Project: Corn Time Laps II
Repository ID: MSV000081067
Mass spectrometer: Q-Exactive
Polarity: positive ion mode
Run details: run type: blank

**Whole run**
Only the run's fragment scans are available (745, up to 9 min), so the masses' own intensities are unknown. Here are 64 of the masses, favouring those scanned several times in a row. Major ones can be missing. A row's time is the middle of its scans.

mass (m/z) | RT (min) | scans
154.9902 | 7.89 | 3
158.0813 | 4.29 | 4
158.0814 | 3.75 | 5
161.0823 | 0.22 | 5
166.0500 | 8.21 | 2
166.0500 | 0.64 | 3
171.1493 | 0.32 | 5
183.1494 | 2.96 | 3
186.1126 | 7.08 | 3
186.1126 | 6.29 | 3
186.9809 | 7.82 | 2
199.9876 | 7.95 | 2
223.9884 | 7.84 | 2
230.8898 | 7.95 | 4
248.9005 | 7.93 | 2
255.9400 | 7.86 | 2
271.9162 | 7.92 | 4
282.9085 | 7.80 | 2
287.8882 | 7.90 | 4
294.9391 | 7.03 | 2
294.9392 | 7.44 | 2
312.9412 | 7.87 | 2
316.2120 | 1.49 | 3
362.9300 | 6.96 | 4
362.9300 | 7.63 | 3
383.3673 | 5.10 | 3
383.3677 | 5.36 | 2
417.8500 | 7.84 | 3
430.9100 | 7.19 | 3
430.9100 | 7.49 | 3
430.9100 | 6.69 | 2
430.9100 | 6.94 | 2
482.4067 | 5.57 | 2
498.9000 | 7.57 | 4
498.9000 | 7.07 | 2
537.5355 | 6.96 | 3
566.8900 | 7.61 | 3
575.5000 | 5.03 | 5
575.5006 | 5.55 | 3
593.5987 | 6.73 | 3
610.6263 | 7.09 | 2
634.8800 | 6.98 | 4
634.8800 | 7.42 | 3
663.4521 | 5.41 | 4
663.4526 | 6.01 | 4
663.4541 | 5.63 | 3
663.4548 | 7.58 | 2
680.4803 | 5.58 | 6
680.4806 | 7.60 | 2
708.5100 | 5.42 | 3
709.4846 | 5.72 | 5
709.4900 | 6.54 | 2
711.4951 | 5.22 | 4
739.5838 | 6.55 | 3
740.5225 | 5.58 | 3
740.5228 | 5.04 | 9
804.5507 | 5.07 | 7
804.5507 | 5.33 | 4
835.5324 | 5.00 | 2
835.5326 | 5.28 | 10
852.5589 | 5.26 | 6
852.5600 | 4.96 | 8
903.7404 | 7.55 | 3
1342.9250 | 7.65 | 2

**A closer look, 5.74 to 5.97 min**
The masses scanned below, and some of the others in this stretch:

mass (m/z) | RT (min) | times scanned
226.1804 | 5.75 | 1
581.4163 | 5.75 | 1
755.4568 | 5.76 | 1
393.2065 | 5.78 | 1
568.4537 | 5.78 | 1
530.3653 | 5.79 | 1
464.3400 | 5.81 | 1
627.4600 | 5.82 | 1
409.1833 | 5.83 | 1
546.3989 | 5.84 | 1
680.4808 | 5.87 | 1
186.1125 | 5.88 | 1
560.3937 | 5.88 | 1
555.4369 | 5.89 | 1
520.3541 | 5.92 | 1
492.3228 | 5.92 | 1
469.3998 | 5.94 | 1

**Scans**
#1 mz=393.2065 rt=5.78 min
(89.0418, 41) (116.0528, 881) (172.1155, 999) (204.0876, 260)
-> Likely formula C18H36N2OS3 ([M+H]+, ion C18H37N2OS3+).
Peaks:
m/z 89.0418 C4H9S+
m/z 116.0528 C5H10NS+
m/z 172.1155 C9H18NS+
m/z 204.0876 C9H18NS2+ loss of C9H19NOS
Structure candidates for C18H36N2OS3 [M+H]+, most likely first:
CCCCN(CCCC)C(=O)SSC(=S)N(CCCC)CCCC (in silico): 0.10
CCCCN(CCCC)C(=S)S(=O)C(=S)N(CCCC)CCCC (in silico): 0.05
other: 0.85

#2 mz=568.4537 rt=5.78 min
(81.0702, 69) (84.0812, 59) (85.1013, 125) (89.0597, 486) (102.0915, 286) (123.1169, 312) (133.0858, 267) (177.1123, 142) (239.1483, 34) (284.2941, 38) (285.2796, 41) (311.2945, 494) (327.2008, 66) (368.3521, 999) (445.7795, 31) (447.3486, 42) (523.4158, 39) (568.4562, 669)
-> Likely formula C33H61NO6 ([M+H]+, ion C33H62NO6+). This scan alone may not settle the call.
Peaks:
m/z 81.0702 C6H9+
m/z 84.0812 C5H10N+
m/z 85.1013 C6H13+
m/z 102.0915 C5H12NO+
m/z 123.1169 C9H15+
m/z 285.2796 C18H37O2+
m/z 311.2945 C20H39O2+
m/z 368.3521 C23H46NO2+
m/z 568.4562 C33H62NO6+ precursor
Structure candidates for C33H61NO6 [M+H]+, most likely first:
CCCCCCCCCCCCCCCCCC(=O)OCCN1C(C)(C)CC(OC(=O)CCC(=O)O)CC1(C)C (in silico): 0.16
other: 0.84

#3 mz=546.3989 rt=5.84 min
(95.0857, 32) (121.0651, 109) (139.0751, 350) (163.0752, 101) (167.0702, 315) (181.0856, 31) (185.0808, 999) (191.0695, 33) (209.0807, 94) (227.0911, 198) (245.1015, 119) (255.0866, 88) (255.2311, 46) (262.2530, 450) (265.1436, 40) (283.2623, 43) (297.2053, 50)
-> Tentative composition C27H57NNaO8+. Another ion of the same compound would help confirm this.
Peaks:
m/z 121.0651 C8H9O+
m/z 139.0751 C8H11O2+
m/z 163.0752 C10H11O2+
m/z 167.0702 C9H11O3+
m/z 185.0808 C9H13O4+
m/z 209.0807 C11H13O4+
m/z 227.0911 C11H15O5+
m/z 245.1015 C11H17O6+
m/z 255.2311 C16H31O2+
m/z 262.2530 C18H32N+
m/z 265.1436 C15H21O4+
m/z 283.2623 C18H35O2+

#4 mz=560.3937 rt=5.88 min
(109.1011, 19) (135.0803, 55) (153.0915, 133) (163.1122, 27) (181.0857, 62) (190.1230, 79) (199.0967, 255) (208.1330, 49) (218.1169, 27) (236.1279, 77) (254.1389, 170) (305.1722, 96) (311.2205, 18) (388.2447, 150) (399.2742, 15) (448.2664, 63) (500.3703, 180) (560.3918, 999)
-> Likely formula C31H55NO6 ([M+Na]+, ion C31H55NNaO6+). Another ion of the same compound would help confirm this.
Peaks:
m/z 109.1011 C8H13+
m/z 135.0803 C9H11O+
m/z 153.0915 C9H13O2+
m/z 163.1122 C11H15O+
m/z 181.0857 C10H13O3+
m/z 190.1230 C12H16NO+
m/z 199.0967 C10H15O4+
m/z 208.1330 C12H18NO2+
m/z 218.1169 C13H16NO2+
m/z 236.1279 C13H18NO3+
m/z 254.1389 C13H20NO4+
m/z 305.1722 C16H26NaO4+
m/z 388.2447 C21H35NNaO4+ loss of C10H20O2
m/z 448.2664 C23H39NNaO6+ loss of C8H16
m/z 500.3703 C29H51NNaO4+ loss of C2H4O2
m/z 560.3918 C31H55NNaO6+ precursor

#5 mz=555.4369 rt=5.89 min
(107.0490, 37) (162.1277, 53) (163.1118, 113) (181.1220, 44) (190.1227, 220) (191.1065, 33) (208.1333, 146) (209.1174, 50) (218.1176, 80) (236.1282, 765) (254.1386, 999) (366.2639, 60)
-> Comes out with scan 4, and together they fit one molecule, C31H55NO6, as [M+Na]+ there and [M+NH4]+ here. So this ion is probably C31H59N2O6+.
Peaks:
m/z 162.1277 C11H16N+
m/z 163.1118 C11H15O+
m/z 181.1220 C11H17O2+
m/z 190.1227 C12H16NO+
m/z 208.1333 C12H18NO2+
m/z 209.1174 C12H17O3+
m/z 218.1176 C13H16NO2+
m/z 236.1282 C13H18NO3+
m/z 254.1386 C13H20NO4+
m/z 366.2639 C21H36NO4+ loss of C10H23NO2

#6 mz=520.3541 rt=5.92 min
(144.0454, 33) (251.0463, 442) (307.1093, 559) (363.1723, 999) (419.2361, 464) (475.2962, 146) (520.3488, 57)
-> [M+NH4]+ of C30H47O4P; best candidate, uncertain: bis(2,4-ditert-butylphenyl) ethyl phosphate, CCOP(=O)(Oc1ccc(C(C)(C)C)cc1C(C)(C)C)Oc1ccc(C(C)(C)C)cc1C(C)(C)C.
Peaks:
m/z 251.0463 C12H12O4P+
m/z 307.1093 C16H20O4P+
m/z 363.1723 C20H28O4P+ loss of C10H23N
m/z 419.2361 C24H36O4P+ loss of C6H15N
m/z 475.2962 C28H44O4P+ loss of C2H7N
Structure candidates for C30H47O4P [M+NH4]+, most likely first:
bis(2,4-ditert-butylphenyl) ethyl phosphate, CCOP(=O)(Oc1ccc(C(C)(C)C)cc1C(C)(C)C)Oc1ccc(C(C)(C)C)cc1C(C)(C)C: 0.65
other: 0.35

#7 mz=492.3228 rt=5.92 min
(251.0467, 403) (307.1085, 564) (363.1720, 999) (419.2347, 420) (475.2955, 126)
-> [M+NH4]+ of C28H43O4P; best candidate, uncertain: bis(2,4-ditert-butylphenyl) hydrogen phosphate, CC(C)(C)c1ccc(OP(=O)(O)Oc2ccc(C(C)(C)C)cc2C(C)(C)C)c(C(C)(C)C)c1. Likely class: Organic phosphoric acids and derivatives.
Peaks:
m/z 251.0467 C12H12O4P+
m/z 307.1085 C16H20O4P+ loss of C12H27N
m/z 363.1720 C20H28O4P+ loss of C8H19N
m/z 419.2347 C24H36O4P+ loss of C4H11N
m/z 475.2955 C28H44O4P+ loss of NH3
Structure candidates for C28H43O4P [M+NH4]+, most likely first:
bis(2,4-ditert-butylphenyl) hydrogen phosphate, CC(C)(C)c1ccc(OP(=O)(O)Oc2ccc(C(C)(C)C)cc2C(C)(C)C)c(C(C)(C)C)c1: 0.64
bis(2,6-ditert-butylphenyl) hydrogen phosphate, CC(C)(C)c1cccc(C(C)(C)C)c1OP(=O)(O)Oc1c(C(C)(C)C)cccc1C(C)(C)C: 0.04
bis(3,5-ditert-butylphenyl) hydrogen phosphate, CC(C)(C)c1cc(OP(=O)(O)Oc2cc(C(C)(C)C)cc(C(C)(C)C)c2)cc(C(C)(C)C)c1: 0.03
other: 0.29

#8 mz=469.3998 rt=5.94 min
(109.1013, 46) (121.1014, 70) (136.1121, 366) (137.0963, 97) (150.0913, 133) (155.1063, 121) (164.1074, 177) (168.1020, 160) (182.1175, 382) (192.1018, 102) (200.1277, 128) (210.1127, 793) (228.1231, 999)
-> Formula candidates: C27H53N2O4+ 0.87. If right, neutral C27H52N2O4, [M+H]+. Under C27H53N2O4+: assigned product ions: 228.1231 C11H18NO4+, 210.1127 C11H16NO3+, 200.1277 C10H18NO3+, 192.1018 C11H14NO2+, 182.1175 C10H16NO2+, 168.1020 C9H14NO2+, 164.1074 C10H14NO+, 155.1063 C9H15O2+, 150.0913 C9H12NO+, 137.0963 C9H13O+, 136.1121 C9H14N+, 121.1014 C9H13+, 109.1013 C8H13+.

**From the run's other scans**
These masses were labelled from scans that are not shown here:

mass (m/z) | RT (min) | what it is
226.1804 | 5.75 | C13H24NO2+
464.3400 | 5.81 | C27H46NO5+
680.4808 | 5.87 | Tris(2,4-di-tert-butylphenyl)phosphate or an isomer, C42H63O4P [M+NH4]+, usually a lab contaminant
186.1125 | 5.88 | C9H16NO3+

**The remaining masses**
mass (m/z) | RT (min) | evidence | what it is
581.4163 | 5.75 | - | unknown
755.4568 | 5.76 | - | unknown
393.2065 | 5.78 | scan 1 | probably C18H36N2OS3 [M+H]+
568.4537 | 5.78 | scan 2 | probably C33H61NO6 [M+H]+
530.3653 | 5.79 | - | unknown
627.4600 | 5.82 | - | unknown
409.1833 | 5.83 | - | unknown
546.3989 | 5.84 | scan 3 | tentatively C27H57NNaO8+
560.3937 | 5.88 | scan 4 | probably C31H55NO6 [M+Na]+
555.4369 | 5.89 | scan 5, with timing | probably [M+NH4]+ of the molecule that gives 560.3937 (C31H55NO6)
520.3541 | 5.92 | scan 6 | tentatively bis(2,4-ditert-butylphenyl) ethyl phosphate, C30H47O4P [M+NH4]+, usually a lab contaminant
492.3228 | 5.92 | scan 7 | tentatively bis(2,4-ditert-butylphenyl) hydrogen phosphate, C28H43O4P [M+NH4]+, usually a lab contaminant
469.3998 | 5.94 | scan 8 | unknown

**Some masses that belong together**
- At 5.88 min, 2 masses probably come from one molecule, C31H55NO6: 560.3937 [M+Na]+ and 555.4369 [M+NH4]+.